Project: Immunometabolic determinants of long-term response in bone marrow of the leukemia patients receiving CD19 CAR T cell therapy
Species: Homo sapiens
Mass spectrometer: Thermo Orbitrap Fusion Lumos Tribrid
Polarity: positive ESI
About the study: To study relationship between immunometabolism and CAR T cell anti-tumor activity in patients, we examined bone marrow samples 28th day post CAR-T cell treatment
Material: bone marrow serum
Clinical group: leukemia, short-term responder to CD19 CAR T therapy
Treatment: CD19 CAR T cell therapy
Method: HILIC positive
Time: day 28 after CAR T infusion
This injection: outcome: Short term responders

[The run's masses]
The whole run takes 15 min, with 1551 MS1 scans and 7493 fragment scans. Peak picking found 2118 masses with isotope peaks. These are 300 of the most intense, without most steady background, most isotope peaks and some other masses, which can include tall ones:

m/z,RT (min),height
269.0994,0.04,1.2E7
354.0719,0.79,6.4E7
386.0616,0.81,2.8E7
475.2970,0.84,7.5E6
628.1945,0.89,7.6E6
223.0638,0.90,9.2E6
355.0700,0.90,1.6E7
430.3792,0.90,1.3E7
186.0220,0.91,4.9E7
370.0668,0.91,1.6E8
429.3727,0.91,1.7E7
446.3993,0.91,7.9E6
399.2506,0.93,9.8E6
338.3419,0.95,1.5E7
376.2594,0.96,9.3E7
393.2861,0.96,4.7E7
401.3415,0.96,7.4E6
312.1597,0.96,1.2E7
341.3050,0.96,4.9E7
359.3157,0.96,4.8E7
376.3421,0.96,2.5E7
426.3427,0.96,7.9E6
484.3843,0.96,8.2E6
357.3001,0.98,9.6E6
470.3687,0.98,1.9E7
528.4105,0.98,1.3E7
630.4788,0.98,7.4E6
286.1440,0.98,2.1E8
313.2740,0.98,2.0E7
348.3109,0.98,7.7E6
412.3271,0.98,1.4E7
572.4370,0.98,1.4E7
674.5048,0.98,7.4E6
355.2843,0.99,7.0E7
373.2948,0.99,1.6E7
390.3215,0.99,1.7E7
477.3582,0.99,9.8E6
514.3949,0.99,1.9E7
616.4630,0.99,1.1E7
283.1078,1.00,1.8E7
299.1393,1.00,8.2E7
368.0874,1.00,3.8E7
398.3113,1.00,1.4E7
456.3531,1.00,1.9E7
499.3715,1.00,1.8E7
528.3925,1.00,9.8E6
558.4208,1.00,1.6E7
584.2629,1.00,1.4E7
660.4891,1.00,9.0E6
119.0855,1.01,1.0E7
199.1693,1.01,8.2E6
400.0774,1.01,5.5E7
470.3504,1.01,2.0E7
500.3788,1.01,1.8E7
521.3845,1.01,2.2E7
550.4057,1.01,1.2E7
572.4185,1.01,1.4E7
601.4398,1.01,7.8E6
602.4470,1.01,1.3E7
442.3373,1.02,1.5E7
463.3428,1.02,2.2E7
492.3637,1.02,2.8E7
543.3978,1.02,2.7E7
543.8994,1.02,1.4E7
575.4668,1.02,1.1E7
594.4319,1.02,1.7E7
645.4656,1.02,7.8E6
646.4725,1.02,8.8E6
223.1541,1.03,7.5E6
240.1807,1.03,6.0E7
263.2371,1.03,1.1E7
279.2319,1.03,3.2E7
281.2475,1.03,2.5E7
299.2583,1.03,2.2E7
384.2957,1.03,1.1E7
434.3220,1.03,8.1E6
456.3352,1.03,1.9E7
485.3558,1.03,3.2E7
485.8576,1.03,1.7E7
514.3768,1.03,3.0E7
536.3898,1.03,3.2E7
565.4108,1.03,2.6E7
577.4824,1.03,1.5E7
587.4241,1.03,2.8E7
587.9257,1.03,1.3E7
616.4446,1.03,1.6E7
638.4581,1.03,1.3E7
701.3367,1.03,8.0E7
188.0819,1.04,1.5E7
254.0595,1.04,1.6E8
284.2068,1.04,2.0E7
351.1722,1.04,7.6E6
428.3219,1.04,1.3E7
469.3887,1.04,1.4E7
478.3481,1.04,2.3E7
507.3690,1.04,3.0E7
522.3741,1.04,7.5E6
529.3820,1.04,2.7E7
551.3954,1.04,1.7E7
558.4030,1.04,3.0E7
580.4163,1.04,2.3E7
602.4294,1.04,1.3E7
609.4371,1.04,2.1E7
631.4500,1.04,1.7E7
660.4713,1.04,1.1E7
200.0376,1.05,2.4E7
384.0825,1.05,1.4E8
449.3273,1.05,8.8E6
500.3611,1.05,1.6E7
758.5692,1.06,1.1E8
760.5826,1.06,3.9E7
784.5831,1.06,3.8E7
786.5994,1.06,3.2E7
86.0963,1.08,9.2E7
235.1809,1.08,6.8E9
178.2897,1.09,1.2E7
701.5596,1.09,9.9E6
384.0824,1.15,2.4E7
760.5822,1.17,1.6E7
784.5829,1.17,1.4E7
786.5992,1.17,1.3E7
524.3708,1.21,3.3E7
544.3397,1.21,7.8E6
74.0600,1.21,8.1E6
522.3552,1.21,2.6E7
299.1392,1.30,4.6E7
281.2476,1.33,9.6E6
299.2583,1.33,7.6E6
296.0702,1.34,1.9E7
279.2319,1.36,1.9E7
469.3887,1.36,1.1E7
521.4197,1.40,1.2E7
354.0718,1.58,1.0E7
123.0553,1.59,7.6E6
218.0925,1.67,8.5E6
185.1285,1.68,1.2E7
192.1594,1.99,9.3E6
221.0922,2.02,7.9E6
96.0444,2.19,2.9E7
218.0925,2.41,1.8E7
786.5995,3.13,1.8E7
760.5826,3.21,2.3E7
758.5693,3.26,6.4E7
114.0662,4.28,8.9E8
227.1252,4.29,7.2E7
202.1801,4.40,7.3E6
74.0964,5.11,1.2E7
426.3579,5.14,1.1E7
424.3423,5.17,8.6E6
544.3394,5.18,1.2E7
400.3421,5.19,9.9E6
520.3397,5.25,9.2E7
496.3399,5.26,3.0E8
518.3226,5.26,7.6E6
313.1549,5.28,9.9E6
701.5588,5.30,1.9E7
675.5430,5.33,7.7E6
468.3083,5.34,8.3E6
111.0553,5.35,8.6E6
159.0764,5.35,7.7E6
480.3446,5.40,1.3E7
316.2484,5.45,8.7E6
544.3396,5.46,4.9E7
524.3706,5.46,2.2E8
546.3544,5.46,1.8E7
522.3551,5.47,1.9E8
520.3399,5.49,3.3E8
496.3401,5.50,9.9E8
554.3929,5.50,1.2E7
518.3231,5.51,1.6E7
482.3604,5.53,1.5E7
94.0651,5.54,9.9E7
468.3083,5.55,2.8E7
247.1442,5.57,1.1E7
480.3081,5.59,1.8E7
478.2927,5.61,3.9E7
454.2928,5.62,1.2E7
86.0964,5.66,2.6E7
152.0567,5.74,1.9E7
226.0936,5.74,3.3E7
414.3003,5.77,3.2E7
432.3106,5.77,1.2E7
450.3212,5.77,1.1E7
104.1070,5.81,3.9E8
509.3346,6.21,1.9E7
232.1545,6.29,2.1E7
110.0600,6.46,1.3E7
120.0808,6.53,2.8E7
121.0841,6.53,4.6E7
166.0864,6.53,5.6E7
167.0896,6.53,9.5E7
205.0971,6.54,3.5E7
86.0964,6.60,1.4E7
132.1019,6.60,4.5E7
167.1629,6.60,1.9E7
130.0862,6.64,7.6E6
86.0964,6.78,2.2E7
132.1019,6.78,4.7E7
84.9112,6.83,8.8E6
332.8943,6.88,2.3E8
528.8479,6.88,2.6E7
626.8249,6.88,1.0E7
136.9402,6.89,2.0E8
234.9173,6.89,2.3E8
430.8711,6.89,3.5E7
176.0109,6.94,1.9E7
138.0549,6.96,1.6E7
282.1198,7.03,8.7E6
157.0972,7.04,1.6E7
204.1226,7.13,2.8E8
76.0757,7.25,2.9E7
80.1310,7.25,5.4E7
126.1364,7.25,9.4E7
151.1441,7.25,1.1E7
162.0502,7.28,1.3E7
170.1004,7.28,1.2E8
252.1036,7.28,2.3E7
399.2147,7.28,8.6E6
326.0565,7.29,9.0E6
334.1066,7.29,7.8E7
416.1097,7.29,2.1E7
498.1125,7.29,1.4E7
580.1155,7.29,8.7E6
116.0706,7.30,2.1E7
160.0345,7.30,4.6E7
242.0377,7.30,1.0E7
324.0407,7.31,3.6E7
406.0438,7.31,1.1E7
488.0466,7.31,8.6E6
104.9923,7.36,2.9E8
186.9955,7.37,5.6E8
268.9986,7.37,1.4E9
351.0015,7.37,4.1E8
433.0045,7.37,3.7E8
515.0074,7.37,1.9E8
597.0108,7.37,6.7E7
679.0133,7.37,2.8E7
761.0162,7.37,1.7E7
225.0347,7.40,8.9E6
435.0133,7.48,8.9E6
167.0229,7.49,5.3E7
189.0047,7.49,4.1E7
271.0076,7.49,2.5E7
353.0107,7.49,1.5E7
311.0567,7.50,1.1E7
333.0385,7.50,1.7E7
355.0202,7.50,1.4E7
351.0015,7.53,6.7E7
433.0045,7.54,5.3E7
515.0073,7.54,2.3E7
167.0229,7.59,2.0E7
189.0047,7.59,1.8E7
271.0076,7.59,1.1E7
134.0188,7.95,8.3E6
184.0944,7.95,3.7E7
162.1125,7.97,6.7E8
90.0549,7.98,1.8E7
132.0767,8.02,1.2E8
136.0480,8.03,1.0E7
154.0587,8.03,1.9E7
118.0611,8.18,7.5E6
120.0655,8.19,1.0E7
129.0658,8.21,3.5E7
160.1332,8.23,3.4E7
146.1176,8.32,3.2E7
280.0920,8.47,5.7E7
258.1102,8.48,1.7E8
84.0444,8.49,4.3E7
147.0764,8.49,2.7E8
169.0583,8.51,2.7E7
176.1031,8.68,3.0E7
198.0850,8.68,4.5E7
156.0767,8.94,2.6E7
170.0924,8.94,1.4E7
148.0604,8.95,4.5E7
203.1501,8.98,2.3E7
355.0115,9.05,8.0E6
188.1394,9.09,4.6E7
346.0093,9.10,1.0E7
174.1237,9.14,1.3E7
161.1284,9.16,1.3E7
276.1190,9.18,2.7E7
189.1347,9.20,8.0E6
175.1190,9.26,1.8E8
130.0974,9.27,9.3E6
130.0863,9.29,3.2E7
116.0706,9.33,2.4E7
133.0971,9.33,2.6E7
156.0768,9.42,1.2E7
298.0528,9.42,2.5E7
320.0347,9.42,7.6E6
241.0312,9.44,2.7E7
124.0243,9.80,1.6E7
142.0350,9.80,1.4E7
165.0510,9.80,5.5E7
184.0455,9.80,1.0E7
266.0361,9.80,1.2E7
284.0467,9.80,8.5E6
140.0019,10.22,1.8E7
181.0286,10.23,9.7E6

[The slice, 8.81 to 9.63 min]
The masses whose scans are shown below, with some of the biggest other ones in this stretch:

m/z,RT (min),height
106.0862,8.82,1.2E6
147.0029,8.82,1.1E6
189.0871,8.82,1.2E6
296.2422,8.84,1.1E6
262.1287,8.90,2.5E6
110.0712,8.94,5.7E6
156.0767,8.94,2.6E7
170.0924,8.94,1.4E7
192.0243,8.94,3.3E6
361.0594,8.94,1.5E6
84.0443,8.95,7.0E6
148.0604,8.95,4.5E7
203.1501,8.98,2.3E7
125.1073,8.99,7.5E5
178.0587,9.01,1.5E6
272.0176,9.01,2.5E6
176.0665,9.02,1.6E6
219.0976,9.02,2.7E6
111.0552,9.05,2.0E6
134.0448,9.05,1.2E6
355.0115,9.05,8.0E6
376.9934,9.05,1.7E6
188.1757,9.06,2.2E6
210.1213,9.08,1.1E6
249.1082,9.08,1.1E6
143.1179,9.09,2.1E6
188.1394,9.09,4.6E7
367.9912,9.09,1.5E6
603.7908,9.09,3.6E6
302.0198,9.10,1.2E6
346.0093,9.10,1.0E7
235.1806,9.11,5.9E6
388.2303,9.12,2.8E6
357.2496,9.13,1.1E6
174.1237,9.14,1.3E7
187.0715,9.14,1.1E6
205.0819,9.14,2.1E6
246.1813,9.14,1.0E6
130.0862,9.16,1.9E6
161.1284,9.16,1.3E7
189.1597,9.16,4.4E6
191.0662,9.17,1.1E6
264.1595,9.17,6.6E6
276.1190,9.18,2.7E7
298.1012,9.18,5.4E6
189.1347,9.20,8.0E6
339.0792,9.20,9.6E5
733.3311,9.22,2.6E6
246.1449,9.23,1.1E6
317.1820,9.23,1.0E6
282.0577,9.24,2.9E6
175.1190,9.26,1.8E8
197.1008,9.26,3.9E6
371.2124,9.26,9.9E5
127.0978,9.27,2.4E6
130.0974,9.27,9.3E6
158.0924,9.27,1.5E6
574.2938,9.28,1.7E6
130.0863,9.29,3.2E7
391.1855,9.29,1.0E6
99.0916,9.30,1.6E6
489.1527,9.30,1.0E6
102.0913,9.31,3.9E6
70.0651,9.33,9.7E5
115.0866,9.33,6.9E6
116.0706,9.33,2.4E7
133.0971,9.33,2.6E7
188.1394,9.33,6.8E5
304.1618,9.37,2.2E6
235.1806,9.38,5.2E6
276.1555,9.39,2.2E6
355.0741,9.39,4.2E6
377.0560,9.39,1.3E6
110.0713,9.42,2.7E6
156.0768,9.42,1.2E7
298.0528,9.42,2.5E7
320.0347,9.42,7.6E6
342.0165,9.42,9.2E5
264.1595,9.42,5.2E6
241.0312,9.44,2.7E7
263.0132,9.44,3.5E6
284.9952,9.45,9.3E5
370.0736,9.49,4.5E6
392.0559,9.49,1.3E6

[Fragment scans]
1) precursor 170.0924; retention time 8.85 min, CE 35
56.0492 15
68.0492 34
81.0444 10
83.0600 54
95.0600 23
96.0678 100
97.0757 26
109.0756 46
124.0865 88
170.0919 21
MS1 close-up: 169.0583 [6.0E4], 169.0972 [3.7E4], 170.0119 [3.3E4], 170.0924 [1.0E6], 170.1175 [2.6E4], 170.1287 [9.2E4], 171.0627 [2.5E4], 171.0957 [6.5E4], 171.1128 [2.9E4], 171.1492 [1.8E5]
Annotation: Neutral formula C7H11N3O2 ([M+H]+); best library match 1-Methyl-L-histidine, SMILES Cn1cnc(CC(N)C(=O)O)c1. Compound class: Organic acids and derivatives > Carboxylic acids and derivatives.
Fragment ions: m/z 170.0919 C7H12N3O2+ precursor; m/z 124.0865 C6H10N3+ loss of CH2O2; m/z 109.0756 C6H9N2+ loss of CH3NO2; m/z 97.0757 C5H9N2+ loss of C2H3NO2; m/z 95.0600 C5H7N2+ loss of C2H5NO2; m/z 83.0600 C4H7N2+ loss of C3H5NO2; m/z 81.0444 C4H5N2+ loss of C3H7NO2; m/z 68.0492 C4H6N+ loss of C3H6N2O2; m/z 56.0492 C3H6N+ loss of C4H6N2O2

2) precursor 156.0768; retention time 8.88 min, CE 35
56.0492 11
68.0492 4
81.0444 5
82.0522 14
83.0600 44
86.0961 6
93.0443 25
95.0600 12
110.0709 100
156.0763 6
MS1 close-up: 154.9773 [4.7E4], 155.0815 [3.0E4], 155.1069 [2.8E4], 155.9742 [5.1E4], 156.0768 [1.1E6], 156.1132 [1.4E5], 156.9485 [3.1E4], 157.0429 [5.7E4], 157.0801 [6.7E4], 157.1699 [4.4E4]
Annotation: Neutral formula C6H9N3O2 ([M+H]+); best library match histidine, SMILES NC(Cc1cnc[nH]1)C(=O)O.
Fragment ions: m/z 156.0763 C6H10N3O2+ precursor; m/z 110.0709 C5H8N3+ histidine immonium; m/z 95.0600 C5H7N2+ loss of CH3NO2; m/z 93.0443 C5H5N2+ loss of CH5NO2; m/z 83.0600 C4H7N2+ loss of C2H3NO2; m/z 81.0444 C4H5N2+ loss of C2H5NO2; m/z 68.0492 C4H6N+ loss of C2H4N2O2; m/z 56.0492 C3H6N+ loss of C3H4N2O2

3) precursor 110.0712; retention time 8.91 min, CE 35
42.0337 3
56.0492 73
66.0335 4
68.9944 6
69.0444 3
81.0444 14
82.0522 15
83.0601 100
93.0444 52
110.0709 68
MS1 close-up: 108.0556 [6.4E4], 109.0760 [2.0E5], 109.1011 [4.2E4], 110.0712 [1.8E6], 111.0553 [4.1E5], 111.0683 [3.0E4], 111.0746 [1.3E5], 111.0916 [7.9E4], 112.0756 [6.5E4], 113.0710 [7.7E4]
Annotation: Comes out with scan 2, which has this ion among its fragments, so it may be a piece formed before the scan. Going by this scan only: Ion formula C5H8N3+; adduct and structure open. Possibly formed in the source. (p = 1.00).
Fragment ions: m/z 110.0709 C5H8N3+ precursor; m/z 93.0444 C5H5N2+ loss of NH3; m/z 83.0601 C4H7N2+ loss of HCN; m/z 81.0444 C4H5N2+ loss of CH3N; m/z 56.0492 C3H6N+ loss of C2H2N2

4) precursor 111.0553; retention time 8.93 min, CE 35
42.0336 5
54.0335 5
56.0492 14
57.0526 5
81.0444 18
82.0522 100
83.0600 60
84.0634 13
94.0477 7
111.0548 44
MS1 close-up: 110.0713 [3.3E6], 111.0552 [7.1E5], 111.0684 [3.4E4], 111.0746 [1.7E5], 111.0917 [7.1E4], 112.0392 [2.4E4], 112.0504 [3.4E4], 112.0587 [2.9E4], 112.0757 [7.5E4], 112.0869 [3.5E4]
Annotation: Likely formula C5H6N2O ([M+H]+, ion C5H7N2O+). (p = 0.98). Likely class: Azoles.
Ranked candidates for C5H6N2O [M+H]+: 49% Imidazole-4-acetaldehyde, O=CCc1c[nH]cn1; 51% other
Fragment ions: m/z 111.0548 C5H7N2O+ precursor; m/z 83.0600 C4H7N2+ loss of CO; m/z 81.0444 C4H5N2+ loss of CH2O; m/z 56.0492 C3H6N+ loss of C2HNO; m/z 54.0335 C3H4N+ loss of C2H3NO; m/z 42.0336 C2H4N+ loss of C3H3NO

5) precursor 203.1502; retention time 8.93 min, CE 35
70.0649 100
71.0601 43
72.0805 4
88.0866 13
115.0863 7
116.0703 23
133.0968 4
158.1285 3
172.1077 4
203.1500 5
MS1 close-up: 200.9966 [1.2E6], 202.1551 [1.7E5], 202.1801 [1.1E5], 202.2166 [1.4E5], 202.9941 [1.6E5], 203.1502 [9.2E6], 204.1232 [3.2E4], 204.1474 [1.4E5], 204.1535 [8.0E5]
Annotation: [M+H]+, C8H18N4O2, CN=C(NC)NCCCC(N)C(=O)O, Symmetric dimethylarginine [level 2] Could also be N,N-dimethylarginine (CN(C)C(=N)NCCCC(N)C(=O)O). Class: Organic acids and derivatives > Carboxylic acids and derivatives.
Fragment ions: m/z 203.1500 C8H19N4O2+ precursor; m/z 172.1077 C7H14N3O2+ loss of CH5N; m/z 158.1285 C7H16N3O+ loss of CH3NO; m/z 133.0968 C5H13N2O2+ loss of C3H6N2; m/z 116.0703 C5H10NO2+ loss of C3H9N3; m/z 115.0863 C5H11N2O+ loss of C3H8N2O; m/z 88.0866 C3H10N3+ loss of C5H9NO2; m/z 72.0805 C4H10N+ loss of C4H9N3O2; m/z 71.0601 C3H7N2+ loss of C5H12N2O2; m/z 70.0649 C4H8N+ loss of C4H11N3O2

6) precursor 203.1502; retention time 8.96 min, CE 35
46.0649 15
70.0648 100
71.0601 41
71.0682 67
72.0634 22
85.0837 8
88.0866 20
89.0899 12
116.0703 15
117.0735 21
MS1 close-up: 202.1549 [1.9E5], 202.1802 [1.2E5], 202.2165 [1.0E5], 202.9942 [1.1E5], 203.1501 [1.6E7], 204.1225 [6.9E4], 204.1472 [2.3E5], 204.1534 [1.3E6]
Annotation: Likely formula C8H18N4O2 ([M+H]+, ion C8H19N4O2+). (p = 0.95).
Ranked candidates for C8H18N4O2 [M+H]+: 37% Symmetric dimethylarginine, CN=C(NC)NCCCC(N)C(=O)O; 5% C[N+](C)=C(N)NCCCC(N)C(=O)[O-]; 58% other
Fragment ions: m/z 116.0703 C5H10NO2+ loss of C3H9N3; m/z 88.0866 C3H10N3+ loss of C5H9NO2; m/z 71.0601 C3H7N2+ loss of C5H12N2O2; m/z 70.0648 C4H8N+ loss of C4H11N3O2; m/z 46.0649 C2H8N+ loss of C6H11N3O2

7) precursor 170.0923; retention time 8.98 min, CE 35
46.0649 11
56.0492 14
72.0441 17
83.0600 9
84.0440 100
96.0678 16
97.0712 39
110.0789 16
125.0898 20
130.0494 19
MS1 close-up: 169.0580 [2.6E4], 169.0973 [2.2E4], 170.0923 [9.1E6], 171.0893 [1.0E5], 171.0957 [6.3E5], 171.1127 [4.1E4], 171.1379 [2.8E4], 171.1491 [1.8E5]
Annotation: Ion formula C7H12N3O2+; adduct and structure open. (p = 0.99).
Ranked candidates: 46% 3-methylhistidine, C[n+]1c[nH]cc1CC(N)C(=O)O as [M+H]+; 20% 1-Methyl-L-histidine, Cn1cnc(CC(N)C(=O)O)c1 as [M+H]+; 34% other
Fragment ions: m/z 84.0440 C4H6NO+ loss of C3H6N2O; m/z 83.0600 C4H7N2+ loss of C3H5NO2; m/z 72.0441 C3H6NO+ loss of C4H6N2O; m/z 56.0492 C3H6N+ loss of C4H6N2O2; m/z 46.0649 C2H8N+ loss of C5H4N2O2

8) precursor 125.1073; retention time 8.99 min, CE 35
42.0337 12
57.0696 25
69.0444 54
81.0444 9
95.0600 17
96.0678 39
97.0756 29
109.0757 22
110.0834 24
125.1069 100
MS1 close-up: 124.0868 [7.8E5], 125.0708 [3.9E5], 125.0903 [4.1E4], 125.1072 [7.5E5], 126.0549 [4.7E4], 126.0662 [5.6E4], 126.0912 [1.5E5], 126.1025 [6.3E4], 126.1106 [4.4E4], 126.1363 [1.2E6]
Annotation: Ion formula C7H13N2+; adduct and structure open. (p = 1.00). Likely class: Azoles.
Fragment ions: m/z 125.1069 C7H13N2+ precursor; m/z 109.0757 C6H9N2+ loss of CH4; m/z 97.0756 C5H9N2+ loss of C2H4; m/z 95.0600 C5H7N2+ loss of C2H6; m/z 81.0444 C4H5N2+ loss of C3H8; m/z 69.0444 C3H5N2+ loss of C4H8; m/z 57.0696 C4H9+ loss of C3H4N2; m/z 42.0337 C2H4N+ loss of C5H9N

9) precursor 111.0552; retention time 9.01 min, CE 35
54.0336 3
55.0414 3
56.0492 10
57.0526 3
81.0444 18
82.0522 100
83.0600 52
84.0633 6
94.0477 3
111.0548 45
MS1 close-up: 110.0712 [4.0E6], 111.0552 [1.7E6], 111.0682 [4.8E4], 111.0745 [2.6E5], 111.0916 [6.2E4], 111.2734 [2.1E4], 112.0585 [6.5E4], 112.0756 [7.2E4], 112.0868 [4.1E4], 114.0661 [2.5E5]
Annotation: Likely formula C5H6N2O ([M+H]+, ion C5H7N2O+). (p = 1.00). Likely class: Azoles.
Ranked candidates for C5H6N2O [M+H]+: 49% Imidazole-4-acetaldehyde, O=CCc1c[nH]cn1; 51% other
Fragment ions: m/z 111.0548 C5H7N2O+ precursor; m/z 83.0600 C4H7N2+ loss of CO; m/z 81.0444 C4H5N2+ loss of CH2O; m/z 56.0492 C3H6N+ loss of C2HNO

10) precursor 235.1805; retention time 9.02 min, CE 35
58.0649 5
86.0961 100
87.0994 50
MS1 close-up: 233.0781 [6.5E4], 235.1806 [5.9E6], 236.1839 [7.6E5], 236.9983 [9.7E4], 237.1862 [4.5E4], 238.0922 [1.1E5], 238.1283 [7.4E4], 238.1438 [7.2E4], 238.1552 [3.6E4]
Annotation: Likely formula C14H22N2O ([M+H]+, ion C14H23N2O+). (p = 0.99). Likely class: Benzene and substituted derivatives.
Fragment ions: m/z 86.0961 C5H12N+ loss of C9H11NO; m/z 58.0649 C3H8N+ loss of C11H15NO

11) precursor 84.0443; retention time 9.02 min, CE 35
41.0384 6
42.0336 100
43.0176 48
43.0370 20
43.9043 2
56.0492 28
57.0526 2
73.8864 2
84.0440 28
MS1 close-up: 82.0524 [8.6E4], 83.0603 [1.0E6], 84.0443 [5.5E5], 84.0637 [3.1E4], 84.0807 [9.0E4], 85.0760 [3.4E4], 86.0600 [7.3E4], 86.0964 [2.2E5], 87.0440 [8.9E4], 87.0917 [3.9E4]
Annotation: Comes out with scan 7, which has this ion among its fragments, so it may be a piece broken off in the ion source. Without that clue: Ion formula C4H6NO+; adduct and structure open. (p = 0.97).
Fragment ions: m/z 84.0440 C4H6NO+ precursor; m/z 56.0492 C3H6N+ loss of CO; m/z 43.0176 C2H3O+ loss of C2H3N; m/z 42.0336 C2H4N+ loss of C2H2O; m/z 41.0384 C3H5+ loss of HNCO

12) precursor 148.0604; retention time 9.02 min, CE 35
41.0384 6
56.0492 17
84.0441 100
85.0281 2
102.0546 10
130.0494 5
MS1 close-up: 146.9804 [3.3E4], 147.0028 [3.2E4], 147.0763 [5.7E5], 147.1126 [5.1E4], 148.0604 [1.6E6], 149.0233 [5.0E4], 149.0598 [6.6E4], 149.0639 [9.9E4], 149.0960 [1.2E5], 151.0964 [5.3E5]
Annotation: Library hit: glutamic acid; C5H9NO4; [M+H]+; NC(CCC(=O)O)C(=O)O.
Fragment ions: m/z 102.0546 C4H8NO2+ loss of CH2O2; m/z 85.0281 C4H5O2+ loss of CH5NO2; m/z 84.0441 C4H6NO+ loss of CH2O2 + H2O; m/z 56.0492 C3H6N+ loss of C2H4O4; m/z 41.0384 C3H5+ loss of C2H5NO4

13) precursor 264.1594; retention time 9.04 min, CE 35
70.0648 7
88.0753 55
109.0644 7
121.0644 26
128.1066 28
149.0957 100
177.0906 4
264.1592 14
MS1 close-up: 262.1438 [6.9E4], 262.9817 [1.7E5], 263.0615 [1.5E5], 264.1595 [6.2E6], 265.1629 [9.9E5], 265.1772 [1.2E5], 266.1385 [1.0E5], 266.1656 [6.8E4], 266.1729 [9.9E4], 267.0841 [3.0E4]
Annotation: Ion formula C15H22NO3+; adduct and structure open. (p = 1.00). Likely class: Organooxygen compounds.
Fragment ions: m/z 264.1592 C15H22NO3+ precursor; m/z 149.0957 C10H13O+ loss of C5H9NO2; m/z 128.1066 C7H14NO+ loss of C8H8O2; m/z 121.0644 C8H9O+ loss of C7H13NO2; m/z 109.0644 C7H9O+ loss of C8H13NO2; m/z 88.0753 C4H10NO+ loss of C11H12O2; m/z 70.0648 C4H8N+ loss of C11H14O3

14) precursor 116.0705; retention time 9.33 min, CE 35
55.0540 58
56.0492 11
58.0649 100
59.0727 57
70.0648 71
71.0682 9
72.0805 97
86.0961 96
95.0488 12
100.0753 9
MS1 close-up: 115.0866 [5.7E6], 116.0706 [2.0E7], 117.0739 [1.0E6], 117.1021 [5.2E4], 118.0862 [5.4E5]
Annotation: Ion formula C5H10NO2+; adduct and structure open. Possibly formed in the source. (p = 0.99).
Fragment ions: m/z 72.0805 C4H10N+ loss of CO2; m/z 70.0648 C4H8N+ loss of CH2O2; m/z 58.0649 C3H8N+ loss of C2H2O2; m/z 56.0492 C3H6N+ loss of C2H4O2; m/z 55.0540 C4H7+ loss of CH3NO2

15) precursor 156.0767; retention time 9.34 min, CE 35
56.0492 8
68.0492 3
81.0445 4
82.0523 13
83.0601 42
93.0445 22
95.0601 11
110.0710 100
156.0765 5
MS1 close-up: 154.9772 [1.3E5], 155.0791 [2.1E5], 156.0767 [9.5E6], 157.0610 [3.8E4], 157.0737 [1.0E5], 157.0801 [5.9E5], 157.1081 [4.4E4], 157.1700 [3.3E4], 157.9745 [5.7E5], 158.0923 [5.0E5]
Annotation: histidine, C6H9N3O2, [M+H]+, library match (level 2). SMILES NC(Cc1cnc[nH]1)C(=O)O.
Fragment ions: m/z 156.0765 C6H10N3O2+ precursor; m/z 110.0710 C5H8N3+ histidine immonium; m/z 95.0601 C5H7N2+ loss of CH3NO2; m/z 93.0445 C5H5N2+ loss of CH5NO2; m/z 83.0601 C4H7N2+ loss of C2H3NO2; m/z 81.0445 C4H5N2+ loss of C2H5NO2; m/z 68.0492 C4H6N+ loss of C2H4N2O2; m/z 56.0492 C3H6N+ loss of C3H4N2O2

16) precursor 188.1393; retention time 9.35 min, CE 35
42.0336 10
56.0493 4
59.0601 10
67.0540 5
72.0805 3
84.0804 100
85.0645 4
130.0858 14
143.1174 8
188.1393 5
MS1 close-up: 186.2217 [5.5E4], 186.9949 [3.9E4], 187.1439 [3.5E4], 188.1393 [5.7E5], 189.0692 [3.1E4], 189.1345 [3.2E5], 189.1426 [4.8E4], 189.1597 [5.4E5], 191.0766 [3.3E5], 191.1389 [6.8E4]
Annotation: Putatively NIL (C8H17N3O2, [M+H]+): CC(N)=NCCCCC(N)C(=O)O. (Carboxylic acids and derivatives).
Fragment ions: m/z 188.1393 C8H18N3O2+ precursor; m/z 143.1174 C7H15N2O+ loss of CH3NO; m/z 130.0858 C6H12NO2+ loss of C2H6N2; m/z 85.0645 C5H9O+ loss of C3H9N3O; m/z 84.0804 C5H10N+ loss of C3H8N2O2; m/z 67.0540 C5H7+ loss of C3H11N3O2; m/z 59.0601 C2H7N2+ loss of C6H11NO2; m/z 56.0493 C3H6N+ loss of C5H12N2O2; m/z 42.0336 C2H4N+ loss of C6H14N2O2

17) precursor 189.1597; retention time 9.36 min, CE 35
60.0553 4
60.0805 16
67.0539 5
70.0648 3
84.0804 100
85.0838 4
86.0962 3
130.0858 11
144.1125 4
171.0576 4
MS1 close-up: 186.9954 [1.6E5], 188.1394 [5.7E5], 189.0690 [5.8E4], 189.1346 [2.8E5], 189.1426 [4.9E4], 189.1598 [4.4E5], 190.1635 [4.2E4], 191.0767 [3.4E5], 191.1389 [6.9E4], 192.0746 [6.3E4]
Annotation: [M+H]+ of Nepsilon,nepsilon,nepsilon-trimethyllysine (C9H20N2O2); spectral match. C[N+](C)(C)CCCCC(N)C(=O)[O-]. (Carboxylic acids and derivatives).
Fragment ions: m/z 130.0858 C6H12NO2+ loss of C3H9N; m/z 86.0962 C5H12N+ loss of C4H9NO2; m/z 84.0804 C5H10N+ loss of C4H11NO2; m/z 67.0539 C5H7+; m/z 60.0805 C3H10N+ protonated trimethylamine

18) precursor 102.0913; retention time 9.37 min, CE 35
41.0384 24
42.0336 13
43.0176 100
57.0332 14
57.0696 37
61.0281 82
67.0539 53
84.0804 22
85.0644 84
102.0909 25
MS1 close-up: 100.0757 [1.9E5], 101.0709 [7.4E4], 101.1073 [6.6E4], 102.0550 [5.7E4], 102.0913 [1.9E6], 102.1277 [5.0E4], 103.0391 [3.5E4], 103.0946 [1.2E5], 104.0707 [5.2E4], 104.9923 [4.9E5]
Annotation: Ion formula C5H12NO+; adduct and structure open. (p = 1.00).
Fragment ions: m/z 102.0909 C5H12NO+ precursor; m/z 85.0644 C5H9O+ loss of NH3; m/z 84.0804 C5H10N+ loss of H2O; m/z 67.0539 C5H7+ loss of H2O + NH3; m/z 57.0696 C4H9+ loss of CH3NO; m/z 57.0332 C3H5O+ loss of C2H7N; m/z 43.0176 C2H3O+ loss of C3H9N; m/z 42.0336 C2H4N+ loss of C3H8O; m/z 41.0384 C3H5+ loss of C2H7NO

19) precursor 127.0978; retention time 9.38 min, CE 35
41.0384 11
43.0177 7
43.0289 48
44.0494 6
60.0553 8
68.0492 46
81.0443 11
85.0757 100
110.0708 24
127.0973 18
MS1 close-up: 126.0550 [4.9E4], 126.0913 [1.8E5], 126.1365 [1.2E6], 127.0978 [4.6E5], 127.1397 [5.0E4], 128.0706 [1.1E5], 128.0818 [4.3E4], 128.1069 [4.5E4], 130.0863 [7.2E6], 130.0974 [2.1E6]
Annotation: Likely formula C5H10N4 ([M+H]+, ion C5H11N4+). (p = 0.98).
Ranked candidates for C5H10N4 [M+H]+: 50% 2-(3-cyanopropyl)guanidine, N#CCCCN=C(N)N; 3% CC1CC=NN1C(=N)N (in silico); 47% other
Fragment ions: m/z 127.0973 C5H11N4+ precursor; m/z 110.0708 C5H8N3+ loss of NH3; m/z 85.0757 C4H9N2+ loss of CH2N2; m/z 81.0443 C4H5N2+ loss of CH6N2; m/z 68.0492 C4H6N+ loss of CH5N3; m/z 44.0494 C2H6N+ loss of C3H5N3; m/z 41.0384 C3H5+ loss of C2H6N4

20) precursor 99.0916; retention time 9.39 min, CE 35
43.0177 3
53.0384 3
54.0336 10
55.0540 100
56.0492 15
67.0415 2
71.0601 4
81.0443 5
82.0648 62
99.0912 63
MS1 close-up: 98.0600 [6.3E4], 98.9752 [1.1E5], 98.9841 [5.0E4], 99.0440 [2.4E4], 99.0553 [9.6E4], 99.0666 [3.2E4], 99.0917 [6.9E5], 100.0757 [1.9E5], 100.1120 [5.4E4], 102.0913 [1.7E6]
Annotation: Ion formula C5H11N2+; adduct and structure open. (p = 1.00).
Ranked candidates for C5H10N2 [M+H]+: 44% 5-aminopentanenitrile, N#CCCCCN; 56% other
Fragment ions: m/z 99.0912 C5H11N2+ precursor; m/z 82.0648 C5H8N+ loss of NH3; m/z 71.0601 C3H7N2+ loss of C2H4; m/z 56.0492 C3H6N+ loss of C2H5N; m/z 55.0540 C4H7+ loss of CH4N2; m/z 54.0336 C3H4N+ loss of C2H7N

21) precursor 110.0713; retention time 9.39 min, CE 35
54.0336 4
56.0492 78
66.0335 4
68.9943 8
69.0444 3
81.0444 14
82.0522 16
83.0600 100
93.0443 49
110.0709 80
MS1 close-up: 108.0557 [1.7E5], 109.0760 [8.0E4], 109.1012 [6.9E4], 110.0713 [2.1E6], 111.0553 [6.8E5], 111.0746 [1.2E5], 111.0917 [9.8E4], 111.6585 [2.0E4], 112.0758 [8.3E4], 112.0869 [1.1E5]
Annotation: Appears at about the same time as scan 15, whose fragments include this mass, so it may be a piece broken off in the ion source. Going by this scan only: Ion formula C5H8N3+; adduct and structure open. (p = 1.00).
Fragment ions: m/z 110.0709 C5H8N3+ precursor; m/z 93.0443 C5H5N2+ loss of NH3; m/z 83.0600 C4H7N2+ loss of HCN; m/z 81.0444 C4H5N2+ loss of CH3N; m/z 66.0335 C4H4N+ loss of CH4N2; m/z 56.0492 C3H6N+ loss of C2H2N2; m/z 54.0336 C3H4N+ loss of C2H4N2

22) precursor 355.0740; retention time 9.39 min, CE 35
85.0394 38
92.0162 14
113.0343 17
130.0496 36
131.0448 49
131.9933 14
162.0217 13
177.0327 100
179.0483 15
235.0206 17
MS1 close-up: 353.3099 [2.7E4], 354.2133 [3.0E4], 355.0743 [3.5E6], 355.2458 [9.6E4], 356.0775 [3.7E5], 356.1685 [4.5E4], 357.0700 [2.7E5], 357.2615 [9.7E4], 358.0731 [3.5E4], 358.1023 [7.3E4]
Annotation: [M+H]+ of C10H18N4O6S2; probably Cys-Gly disulfide, NC(CSSCC(N)C(=O)NCC(=O)O)C(=O)NCC(=O)O or a near isomer. (p = 0.74). Likely class: Carboxylic acids and derivatives.
Fragment ions: m/z 235.0206 C7H11N2O3S2+ loss of C3H8N2O3; m/z 179.0483 C5H11N2O3S+ loss of C5H8N2O3S; m/z 177.0327 C5H9N2O3S+ loss of C5H10N2O3S; m/z 162.0217 C5H8NO3S+ loss of C5H11N3O3S; m/z 131.9933 C4H6NS2+; m/z 131.0448 C4H7N2O3+; m/z 130.0496 C5H8NO3+; m/z 113.0343 C4H5N2O2+; m/z 92.0162 C2H6NOS+; m/z 85.0394 C3H5N2O+

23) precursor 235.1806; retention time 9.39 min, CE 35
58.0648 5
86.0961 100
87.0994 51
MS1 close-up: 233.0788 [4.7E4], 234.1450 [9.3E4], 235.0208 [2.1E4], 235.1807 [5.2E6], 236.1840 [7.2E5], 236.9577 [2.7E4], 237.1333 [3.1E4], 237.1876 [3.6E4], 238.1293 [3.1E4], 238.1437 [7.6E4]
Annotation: Likely formula C14H22N2O ([M+H]+, ion C14H23N2O+). (p = 0.99). Likely class: Benzene and substituted derivatives.
Fragment ions: m/z 86.0961 C5H12N+ loss of C9H11NO; m/z 58.0648 C3H8N+ loss of C11H15NO

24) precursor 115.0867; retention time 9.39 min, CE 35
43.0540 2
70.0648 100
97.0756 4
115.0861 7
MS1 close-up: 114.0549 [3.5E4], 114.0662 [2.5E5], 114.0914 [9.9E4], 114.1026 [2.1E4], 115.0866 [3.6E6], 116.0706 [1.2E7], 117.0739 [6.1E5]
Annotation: Ion formula C5H11N2O+; adduct and structure open. (p = 1.00). Likely class: Carboxylic acids and derivatives.
Ranked candidates: 26% 3-aminopiperidin-2-one, NC1CCCNC1=O as [M+H]+; 16% Ornithine, NCCCC(N)C(=O)O as [M+H-H2O]+; 4% prolinamide, NC(=O)C1CCCN1 as [M+H]+; 54% other
Fragment ions: m/z 115.0861 C5H11N2O+ precursor; m/z 97.0756 C5H9N2+ loss of H2O; m/z 70.0648 C4H8N+ loss of CH3NO

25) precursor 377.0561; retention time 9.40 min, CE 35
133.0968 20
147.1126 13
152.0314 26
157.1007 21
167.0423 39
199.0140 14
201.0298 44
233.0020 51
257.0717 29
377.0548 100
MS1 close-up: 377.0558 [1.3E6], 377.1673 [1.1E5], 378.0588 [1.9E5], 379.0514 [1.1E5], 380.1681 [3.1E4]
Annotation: Appears at about the same time as scan 22, and together they fit one molecule, C10H18N4O6S2, as [M+H]+ there and [M+Na]+ here. So this ion is probably C10H18N4NaO6S2+.
Ranked candidates for C10H18N4O6S2 [M+Na]+: 42% Cys-Gly disulfide, NC(CSSCC(N)C(=O)NCC(=O)O)C(=O)NCC(=O)O; 58% other
Fragment ions: m/z 377.0548 C10H18N4NaO6S2+ precursor; m/z 257.0717 C6H17N4O3S2+ loss of C4HNaO3; m/z 233.0020 C5H10N2NaO3S2+ loss of C5H8N2O3; m/z 201.0298 C5H10N2NaO3S+ loss of C5H8N2O3S; m/z 147.1126 C6H15N2O2+; m/z 133.0968 C5H13N2O2+

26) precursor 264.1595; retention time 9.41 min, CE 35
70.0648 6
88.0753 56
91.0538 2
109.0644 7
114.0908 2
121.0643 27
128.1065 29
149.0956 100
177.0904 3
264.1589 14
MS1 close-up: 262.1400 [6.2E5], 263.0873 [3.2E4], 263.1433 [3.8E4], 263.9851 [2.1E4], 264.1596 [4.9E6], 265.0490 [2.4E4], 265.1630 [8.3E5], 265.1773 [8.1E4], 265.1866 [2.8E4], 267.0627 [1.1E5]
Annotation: Ion formula C15H22NO3+; adduct and structure open. (p = 1.00). Likely class: Organooxygen compounds.
Fragment ions: m/z 264.1589 C15H22NO3+ precursor; m/z 149.0956 C10H13O+ loss of C5H9NO2; m/z 128.1065 C7H14NO+ loss of C8H8O2; m/z 121.0643 C8H9O+ loss of C7H13NO2; m/z 109.0644 C7H9O+ loss of C8H13NO2; m/z 88.0753 C4H10NO+ loss of C11H12O2; m/z 70.0648 C4H8N+ loss of C11H14O3

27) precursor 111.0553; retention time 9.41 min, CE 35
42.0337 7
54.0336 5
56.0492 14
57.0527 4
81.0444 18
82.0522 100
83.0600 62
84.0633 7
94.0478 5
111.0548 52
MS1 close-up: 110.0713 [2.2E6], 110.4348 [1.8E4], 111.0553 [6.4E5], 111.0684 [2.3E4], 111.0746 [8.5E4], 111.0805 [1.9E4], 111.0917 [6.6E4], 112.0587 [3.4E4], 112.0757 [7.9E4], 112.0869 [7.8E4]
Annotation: Likely formula C5H6N2O ([M+H]+, ion C5H7N2O+). (p = 0.99). Likely class: Azoles.
Ranked candidates for C5H6N2O [M+H]+: 49% Imidazole-4-acetaldehyde, O=CCc1c[nH]cn1; 51% other
Fragment ions: m/z 111.0548 C5H7N2O+ precursor; m/z 83.0600 C4H7N2+ loss of CO; m/z 81.0444 C4H5N2+ loss of CH2O; m/z 56.0492 C3H6N+ loss of C2HNO; m/z 54.0336 C3H4N+ loss of C2H3NO; m/z 42.0337 C2H4N+ loss of C3H3NO

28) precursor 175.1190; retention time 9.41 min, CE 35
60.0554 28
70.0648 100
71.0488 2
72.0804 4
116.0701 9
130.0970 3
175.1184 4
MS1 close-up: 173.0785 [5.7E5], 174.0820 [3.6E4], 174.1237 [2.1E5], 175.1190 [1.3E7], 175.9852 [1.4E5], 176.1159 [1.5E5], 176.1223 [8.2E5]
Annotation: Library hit: Arginine; C6H14N4O2; [M+H]+; N=C(N)NCCCC(N)C(=O)O.
Fragment ions: m/z 175.1184 C6H15N4O2+ precursor; m/z 130.0970 C5H12N3O+ loss of CH3NO; m/z 116.0701 C5H10NO2+ loss of CH5N3; m/z 72.0804 C4H10N+ loss of C2H5N3O2; m/z 71.0488 C4H7O+ loss of C2H8N4O; m/z 70.0648 C4H8N+ loss of C2H7N3O2

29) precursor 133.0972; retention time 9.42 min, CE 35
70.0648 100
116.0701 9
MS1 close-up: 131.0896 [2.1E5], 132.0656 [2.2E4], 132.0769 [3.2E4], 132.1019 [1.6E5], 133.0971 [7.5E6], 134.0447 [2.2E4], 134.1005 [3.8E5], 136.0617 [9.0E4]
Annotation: [M+H]+ of C5H12N2O2, probably Ornithine, NCCCC(N)C(=O)O. (p = 0.83). Likely class: Carboxylic acids and derivatives.
Ranked candidates for C5H12N2O2 [M+H]+: 83% Ornithine, NCCCC(N)C(=O)O; 17% other
Fragment ions: m/z 116.0701 C5H10NO2+ loss of NH3; m/z 70.0648 C4H8N+ loss of CH5NO2

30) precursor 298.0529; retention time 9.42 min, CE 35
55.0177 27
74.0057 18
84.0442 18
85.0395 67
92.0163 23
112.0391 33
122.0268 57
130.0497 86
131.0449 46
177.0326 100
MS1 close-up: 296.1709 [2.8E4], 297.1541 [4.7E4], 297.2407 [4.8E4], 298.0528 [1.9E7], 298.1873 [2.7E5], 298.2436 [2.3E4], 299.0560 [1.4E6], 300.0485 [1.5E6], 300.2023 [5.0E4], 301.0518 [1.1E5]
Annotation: [M+H]+ of C8H15N3O5S2; probably Cystinylglycine, NC(CSSCC(N)C(=O)NCC(=O)O)C(=O)O or a near isomer. (p = 0.83). Likely class: Carboxylic acids and derivatives.
Fragment ions: m/z 177.0326 C5H9N2O3S+ loss of C3H7NO2S; m/z 131.0449 C4H7N2O3+ loss of C4H9NO2S2; m/z 130.0497 C5H8NO3+ loss of C3H8N2O2S2; m/z 122.0268 C3H8NO2S+ loss of C5H8N2O3S; m/z 112.0391 C5H6NO2+ loss of C3H10N2O3S2; m/z 92.0163 C2H6NOS+; m/z 85.0395 C3H5N2O+; m/z 84.0442 C4H6NO+; m/z 74.0057 C2H4NS+; m/z 55.0177 C3H3O+

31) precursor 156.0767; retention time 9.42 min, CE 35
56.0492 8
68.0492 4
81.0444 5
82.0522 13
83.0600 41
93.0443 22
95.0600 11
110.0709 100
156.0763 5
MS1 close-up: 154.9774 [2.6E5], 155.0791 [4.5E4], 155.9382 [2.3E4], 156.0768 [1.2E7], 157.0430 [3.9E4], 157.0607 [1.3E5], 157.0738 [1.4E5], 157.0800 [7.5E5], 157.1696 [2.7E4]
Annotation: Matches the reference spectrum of histidine. Formula C6H9N3O2, ion [M+H]+, structure NC(Cc1cnc[nH]1)C(=O)O.
Fragment ions: m/z 156.0763 C6H10N3O2+ precursor; m/z 110.0709 C5H8N3+ histidine immonium; m/z 95.0600 C5H7N2+ loss of CH3NO2; m/z 93.0443 C5H5N2+ loss of CH5NO2; m/z 83.0600 C4H7N2+ loss of C2H3NO2; m/z 81.0444 C4H5N2+ loss of C2H5NO2; m/z 68.0492 C4H6N+ loss of C2H4N2O2; m/z 56.0492 C3H6N+ loss of C3H4N2O2

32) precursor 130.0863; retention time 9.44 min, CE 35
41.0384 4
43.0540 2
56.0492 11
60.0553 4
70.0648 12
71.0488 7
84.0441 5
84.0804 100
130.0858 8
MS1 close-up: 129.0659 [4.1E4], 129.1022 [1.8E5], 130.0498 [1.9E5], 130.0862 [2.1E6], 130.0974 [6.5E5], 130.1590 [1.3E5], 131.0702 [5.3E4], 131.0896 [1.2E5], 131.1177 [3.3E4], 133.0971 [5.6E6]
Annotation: Likely formula C6H11NO2 ([M+H]+, ion C6H12NO2+). (p = 0.96).
Ranked candidates for C6H11NO2 [M+H]+: 20% Pipecolic acid, O=C(O)C1CCCCN1; 4% cycloleucine, NC1(C(=O)O)CCCC1; 4% N-Methyl-L-proline, CN1CCCC1C(=O)O; 72% other
Fragment ions: m/z 130.0858 C6H12NO2+ precursor; m/z 84.0804 C5H10N+ loss of CH2O2; m/z 84.0441 C4H6NO+ loss of C2H6O; m/z 71.0488 C4H7O+ loss of C2H5NO; m/z 70.0648 C4H8N+ loss of C2H4O2; m/z 56.0492 C3H6N+ loss of C3H6O2

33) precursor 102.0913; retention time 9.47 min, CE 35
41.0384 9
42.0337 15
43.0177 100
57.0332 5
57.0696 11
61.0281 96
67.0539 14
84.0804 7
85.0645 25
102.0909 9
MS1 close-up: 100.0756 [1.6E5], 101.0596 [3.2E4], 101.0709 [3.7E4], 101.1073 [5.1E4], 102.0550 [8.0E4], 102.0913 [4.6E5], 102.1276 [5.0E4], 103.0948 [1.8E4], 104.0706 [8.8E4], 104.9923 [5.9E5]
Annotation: Ion formula C5H12NO+; adduct and structure open. Possibly formed in the source. (p = 1.00).
Fragment ions: m/z 102.0909 C5H12NO+ precursor; m/z 85.0645 C5H9O+ loss of NH3; m/z 84.0804 C5H10N+ loss of H2O; m/z 67.0539 C5H7+ loss of H2O + NH3; m/z 57.0696 C4H9+ loss of CH3NO; m/z 57.0332 C3H5O+ loss of C2H7N; m/z 43.0177 C2H3O+ loss of C3H9N; m/z 42.0337 C2H4N+ loss of C3H8O; m/z 41.0384 C3H5+ loss of C2H7NO

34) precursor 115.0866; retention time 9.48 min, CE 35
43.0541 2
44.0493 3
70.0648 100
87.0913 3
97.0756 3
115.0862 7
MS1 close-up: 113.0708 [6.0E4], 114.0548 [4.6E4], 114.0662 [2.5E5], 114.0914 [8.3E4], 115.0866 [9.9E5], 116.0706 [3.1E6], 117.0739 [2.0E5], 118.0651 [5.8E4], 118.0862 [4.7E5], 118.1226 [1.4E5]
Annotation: Ion formula C5H11N2O+; adduct and structure open. (p = 1.00). Likely class: Carboxylic acids and derivatives.
Ranked candidates: 26% 3-aminopiperidin-2-one, NC1CCCNC1=O as [M+H]+; 16% Ornithine, NCCCC(N)C(=O)O as [M+H-H2O]+; 4% prolinamide, NC(=O)C1CCCN1 as [M+H]+; 54% other
Fragment ions: m/z 115.0862 C5H11N2O+ precursor; m/z 70.0648 C4H8N+ loss of CH3NO

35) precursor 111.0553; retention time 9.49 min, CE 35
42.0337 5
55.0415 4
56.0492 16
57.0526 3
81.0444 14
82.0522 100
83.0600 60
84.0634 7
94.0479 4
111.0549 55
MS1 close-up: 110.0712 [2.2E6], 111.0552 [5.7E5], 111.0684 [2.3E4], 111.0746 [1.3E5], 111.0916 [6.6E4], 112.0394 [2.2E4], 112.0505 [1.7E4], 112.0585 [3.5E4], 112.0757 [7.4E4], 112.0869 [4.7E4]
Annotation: Likely formula C5H6N2O ([M+H]+, ion C5H7N2O+). (p = 0.99). Likely class: Azoles.
Ranked candidates for C5H6N2O [M+H]+: 49% Imidazole-4-acetaldehyde, O=CCc1c[nH]cn1; 51% other
Fragment ions: m/z 111.0549 C5H7N2O+ precursor; m/z 83.0600 C4H7N2+ loss of CO; m/z 81.0444 C4H5N2+ loss of CH2O; m/z 56.0492 C3H6N+ loss of C2HNO; m/z 42.0337 C2H4N+ loss of C3H3NO

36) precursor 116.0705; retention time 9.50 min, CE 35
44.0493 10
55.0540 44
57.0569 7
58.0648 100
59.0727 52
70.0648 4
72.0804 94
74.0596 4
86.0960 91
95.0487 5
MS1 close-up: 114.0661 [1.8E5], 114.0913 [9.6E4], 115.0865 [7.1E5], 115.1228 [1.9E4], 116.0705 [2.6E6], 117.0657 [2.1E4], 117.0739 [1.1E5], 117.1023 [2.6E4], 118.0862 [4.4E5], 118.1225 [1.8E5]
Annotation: Comes out with scan 29, and the two masses fit one molecule, C5H12N2O2, as [M+H]+ there and [M+H-NH3]+ here. So this ion is probably C5H10NO2+.
Fragment ions: m/z 74.0596 C3H8NO+ loss of C2H2O; m/z 72.0804 C4H10N+ loss of CO2; m/z 70.0648 C4H8N+ loss of CH2O2; m/z 58.0648 C3H8N+ loss of C2H2O2; m/z 55.0540 C4H7+ loss of CH3NO2; m/z 44.0493 C2H6N+ loss of C3H4O2

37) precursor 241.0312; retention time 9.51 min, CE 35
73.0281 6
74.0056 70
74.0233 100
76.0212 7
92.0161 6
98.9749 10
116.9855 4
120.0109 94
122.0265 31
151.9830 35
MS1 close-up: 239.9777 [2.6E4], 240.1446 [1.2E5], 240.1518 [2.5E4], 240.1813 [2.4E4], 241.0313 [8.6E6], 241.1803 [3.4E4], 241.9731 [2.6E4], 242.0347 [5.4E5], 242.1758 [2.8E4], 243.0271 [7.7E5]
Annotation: Putatively Cystine (C6H12N2O4S2, [M+H]+): NC(CSSCC(N)C(=O)O)C(=O)O. Belongs to Organic acids and derivatives / Carboxylic acids and derivatives.
Fragment ions: m/z 151.9830 C3H6NO2S2+ loss of C3H7NO2; m/z 122.0265 C3H8NO2S+ loss of C3H5NO2S; m/z 120.0109 C3H6NO2S+ loss of C3H7NO2S; m/z 92.0161 C2H6NOS+ loss of C4H7NO3S; m/z 76.0212 C2H6NS+ loss of C4H7NO4S; m/z 74.0233 C2H4NO2+ loss of C4H9NO2S2; m/z 74.0056 C2H4NS+ loss of C4H9NO4S; m/z 73.0281 C3H5O2+ loss of C3H8N2O2S2

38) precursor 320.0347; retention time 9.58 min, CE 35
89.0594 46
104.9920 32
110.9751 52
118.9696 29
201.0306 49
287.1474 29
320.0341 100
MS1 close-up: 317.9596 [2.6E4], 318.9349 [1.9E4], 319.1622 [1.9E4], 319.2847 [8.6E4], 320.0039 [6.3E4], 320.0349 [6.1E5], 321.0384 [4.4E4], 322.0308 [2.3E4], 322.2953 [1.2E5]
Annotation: Appears at about the same time as scan 30, and together they fit one molecule, C8H15N3O5S2, as [M+H]+ there and [M+Na]+ here. [M+Na]+ of C8H15N3O5S2; probably Cystinylglycine, NC(CSSCC(N)C(=O)NCC(=O)O)C(=O)O or a near isomer. A better scan would help confirm this. (p = 0.78).
Fragment ions: m/z 320.0341 C8H15N3NaO5S2+ precursor; m/z 201.0306 C5H10N2NaO3S+ loss of C3H5NO2S; m/z 110.9751 CH3O4S+; m/z 89.0594 C4H9O2+

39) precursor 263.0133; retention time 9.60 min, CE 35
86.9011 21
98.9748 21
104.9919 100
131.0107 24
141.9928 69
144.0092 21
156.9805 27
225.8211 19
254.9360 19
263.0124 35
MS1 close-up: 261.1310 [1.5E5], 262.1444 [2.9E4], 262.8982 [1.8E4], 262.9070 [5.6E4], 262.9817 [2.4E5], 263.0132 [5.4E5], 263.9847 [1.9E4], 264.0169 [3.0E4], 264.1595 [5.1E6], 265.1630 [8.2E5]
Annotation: Elutes with scan 37, and together they fit one molecule, C6H12N2O4S2, as [M+H]+ there and [M+Na]+ here. [M+Na]+ of C6H12N2O4S2; a weak lead is Cystine, NC(CSSCC(N)C(=O)O)C(=O)O or something close to it. (p = 0.56).
Ranked candidates for C6H12N2O4S2 [M+Na]+: 45% Cystine, NC(CSSCC(N)C(=O)O)C(=O)O; 55% other
Fragment ions: m/z 263.0124 C6H12N2NaO4S2+ precursor; m/z 144.0092 C3H7NNaO2S+ loss of C3H5NO2S; m/z 141.9928 C3H5NNaO2S+ loss of C3H7NO2S; m/z 98.9748 H3O4S+ loss of C6H9N2NaS

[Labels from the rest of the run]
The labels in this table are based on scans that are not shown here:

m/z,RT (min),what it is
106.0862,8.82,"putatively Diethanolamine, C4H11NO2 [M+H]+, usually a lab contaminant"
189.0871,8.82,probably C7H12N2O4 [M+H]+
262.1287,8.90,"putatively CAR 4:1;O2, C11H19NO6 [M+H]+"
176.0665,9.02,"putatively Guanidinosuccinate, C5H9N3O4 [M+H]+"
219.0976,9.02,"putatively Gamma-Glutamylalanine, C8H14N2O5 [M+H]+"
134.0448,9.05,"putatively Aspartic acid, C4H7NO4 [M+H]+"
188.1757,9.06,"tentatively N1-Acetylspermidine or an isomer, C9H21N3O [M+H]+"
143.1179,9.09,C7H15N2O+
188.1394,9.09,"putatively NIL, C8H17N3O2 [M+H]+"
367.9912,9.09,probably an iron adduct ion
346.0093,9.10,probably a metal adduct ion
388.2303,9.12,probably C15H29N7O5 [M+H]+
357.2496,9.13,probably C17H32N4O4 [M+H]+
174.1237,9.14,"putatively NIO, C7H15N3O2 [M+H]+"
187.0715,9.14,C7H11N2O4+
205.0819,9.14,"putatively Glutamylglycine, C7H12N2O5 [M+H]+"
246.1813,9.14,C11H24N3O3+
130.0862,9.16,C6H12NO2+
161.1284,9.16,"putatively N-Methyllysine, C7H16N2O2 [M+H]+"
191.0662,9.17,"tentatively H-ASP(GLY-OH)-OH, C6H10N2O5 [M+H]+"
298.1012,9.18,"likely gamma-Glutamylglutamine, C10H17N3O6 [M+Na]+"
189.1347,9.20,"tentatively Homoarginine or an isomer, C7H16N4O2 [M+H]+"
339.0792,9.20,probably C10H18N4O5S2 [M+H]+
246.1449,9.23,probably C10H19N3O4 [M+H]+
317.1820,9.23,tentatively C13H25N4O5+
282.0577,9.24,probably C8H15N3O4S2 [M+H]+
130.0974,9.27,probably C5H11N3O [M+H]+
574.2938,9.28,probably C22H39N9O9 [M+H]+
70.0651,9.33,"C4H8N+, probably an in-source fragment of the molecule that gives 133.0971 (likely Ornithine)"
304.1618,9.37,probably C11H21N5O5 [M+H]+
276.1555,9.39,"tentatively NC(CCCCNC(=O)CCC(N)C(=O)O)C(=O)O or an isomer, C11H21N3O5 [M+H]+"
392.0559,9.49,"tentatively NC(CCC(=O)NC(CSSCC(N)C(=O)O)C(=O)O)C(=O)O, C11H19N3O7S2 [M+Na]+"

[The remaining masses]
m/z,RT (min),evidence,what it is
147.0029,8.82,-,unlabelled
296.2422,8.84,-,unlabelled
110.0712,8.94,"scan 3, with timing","C5H8N3+, probably an in-source fragment of the molecule that gives 156.0767 (putatively histidine)"
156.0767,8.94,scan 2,"putatively histidine, C6H9N3O2 [M+H]+"
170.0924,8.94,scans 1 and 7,"putatively 1-Methyl-L-histidine, C7H11N3O2 [M+H]+"
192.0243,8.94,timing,probably [M+2Na-H]+ of the molecule that gives 148.0604 (putatively glutamic acid)
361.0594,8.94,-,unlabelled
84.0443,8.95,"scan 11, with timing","C4H6NO+, probably an in-source fragment of the molecule that gives 148.0604 (putatively glutamic acid)"
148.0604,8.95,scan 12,"putatively glutamic acid, C5H9NO4 [M+H]+"
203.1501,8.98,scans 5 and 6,"putatively Symmetric dimethylarginine or an isomer, C8H18N4O2 [M+H]+"
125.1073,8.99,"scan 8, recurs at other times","C7H13N2+ (perhaps background, or a peak's tail)"
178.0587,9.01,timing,probably [M+Na]+ of the molecule that gives 156.0767 (putatively histidine)
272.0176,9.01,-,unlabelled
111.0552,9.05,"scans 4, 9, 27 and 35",probably C5H6N2O [M+H]+
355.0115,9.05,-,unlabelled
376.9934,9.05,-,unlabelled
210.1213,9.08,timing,probably [M+Na]+ of the molecule that gives 188.1394 (putatively NIL)
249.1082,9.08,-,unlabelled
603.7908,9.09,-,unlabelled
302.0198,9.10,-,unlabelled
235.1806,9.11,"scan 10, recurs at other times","probably C14H22N2O [M+H]+ (perhaps background, or a peak's tail)"
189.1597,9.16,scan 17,"putatively Nepsilon,nepsilon,nepsilon-trimethyllysine, C9H20N2O2 [M+H]+"
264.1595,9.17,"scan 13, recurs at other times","C15H22NO3+ (perhaps background, or a peak's tail)"
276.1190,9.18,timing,probably [M+H]+ of the molecule that gives 298.1012 (likely gamma-Glutamylglutamine)
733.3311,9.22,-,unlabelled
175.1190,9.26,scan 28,"putatively Arginine, C6H14N4O2 [M+H]+"
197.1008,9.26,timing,probably [M+Na]+ of the molecule that gives 175.1190 (putatively Arginine)
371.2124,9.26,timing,probably [2M+Na]+ of the molecule that gives 175.1190 (putatively Arginine)
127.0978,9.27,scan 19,probably C5H10N4 [M+H]+
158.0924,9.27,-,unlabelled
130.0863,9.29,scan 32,probably C6H11NO2 [M+H]+
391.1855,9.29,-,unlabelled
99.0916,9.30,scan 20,C5H11N2+
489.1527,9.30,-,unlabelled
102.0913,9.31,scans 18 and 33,C5H12NO+
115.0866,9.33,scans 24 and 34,C5H11N2O+
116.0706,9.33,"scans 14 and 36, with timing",probably [M+H-NH3]+ of the molecule that gives 133.0971 (likely Ornithine)
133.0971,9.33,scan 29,"likely Ornithine, C5H12N2O2 [M+H]+"
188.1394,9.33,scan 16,"putatively NIL, C8H17N3O2 [M+H]+"
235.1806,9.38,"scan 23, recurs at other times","probably C14H22N2O [M+H]+ (perhaps background, or a peak's tail)"
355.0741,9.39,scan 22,"likely Cys-Gly disulfide or an isomer, C10H18N4O6S2 [M+H]+"
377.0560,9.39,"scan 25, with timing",probably [M+Na]+ of the molecule that gives 355.0741 (likely Cys-Gly disulfide or an isomer)
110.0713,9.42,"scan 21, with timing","C5H8N3+, probably an in-source fragment of the molecule that gives 156.0768 (putatively histidine)"
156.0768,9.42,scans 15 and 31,"putatively histidine, C6H9N3O2 [M+H]+"
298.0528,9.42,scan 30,"likely Cystinylglycine or an isomer, C8H15N3O5S2 [M+H]+"
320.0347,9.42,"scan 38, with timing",probably [M+Na]+ of the molecule that gives 298.0528 (likely Cystinylglycine or an isomer)
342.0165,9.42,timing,probably [M+2Na-H]+ of the molecule that gives 298.0528 (likely Cystinylglycine or an isomer)
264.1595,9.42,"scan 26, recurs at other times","C15H22NO3+ (perhaps background, or a peak's tail)"
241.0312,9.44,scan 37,"putatively Cystine, C6H12N2O4S2 [M+H]+"
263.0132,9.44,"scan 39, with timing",probably [M+Na]+ of the molecule that gives 241.0312 (putatively Cystine)
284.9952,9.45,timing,probably [M+2Na-H]+ of the molecule that gives 241.0312 (putatively Cystine)
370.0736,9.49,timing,probably [M+H]+ of the molecule that gives 392.0559 (tentatively NC(CCC(=O)NC(CSSCC(N)C(=O)O)C(=O)O)C(=O)O)

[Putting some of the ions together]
- At 8.94 min, 3 masses probably come from one molecule, putatively histidine (C6H9N3O2): 156.0767 [M+H]+, 178.0587 [M+Na]+ and 110.0712 fragment.
- At 8.95 min, 3 masses probably come from one molecule, putatively glutamic acid (C5H9NO4): 148.0604 [M+H]+, 192.0243 [M+2Na-H]+ and 84.0443 fragment.
- At 9.09 min, 2 masses probably come from one molecule, putatively NIL (C8H17N3O2): 188.1394 [M+H]+ and 210.1213 [M+Na]+.
- At 9.18 min, 2 masses probably come from one molecule, likely gamma-Glutamylglutamine (C10H17N3O6): 298.1012 [M+Na]+ and 276.1190 [M+H]+.
- At 9.26 min, 3 masses probably come from one molecule, putatively Arginine (C6H14N4O2): 175.1190 [M+H]+, 197.1008 [M+Na]+ and 371.2124 [2M+Na]+.
- At 9.33 min, 3 masses probably come from one molecule, likely Ornithine (C5H12N2O2): 133.0971 [M+H]+, 116.0706 [M+H-NH3]+ and 70.0651 fragment.
- At 9.39 min, 2 masses probably come from one molecule, likely Cys-Gly disulfide or an isomer (C10H18N4O6S2): 355.0741 [M+H]+ and 377.0560 [M+Na]+.
- At 9.42 min, 3 masses probably come from one molecule, likely Cystinylglycine or an isomer (C8H15N3O5S2): 298.0528 [M+H]+, 320.0347 [M+Na]+ and 342.0165 [M+2Na-H]+.
- At 9.42 min, 2 masses probably come from one molecule, putatively histidine (C6H9N3O2): 156.0768 [M+H]+ and 110.0713 fragment.
- At 9.44 min, 3 masses probably come from one molecule, putatively Cystine (C6H12N2O4S2): 241.0312 [M+H]+, 263.0132 [M+Na]+ and 284.9952 [M+2Na-H]+.
- At 9.49 min, 2 masses probably come from one molecule, tentatively NC(CCC(=O)NC(CSSCC(N)C(=O)O)C(=O)O)C(=O)O (C11H19N3O7S2): 392.0559 [M+Na]+ and 370.0736 [M+H]+.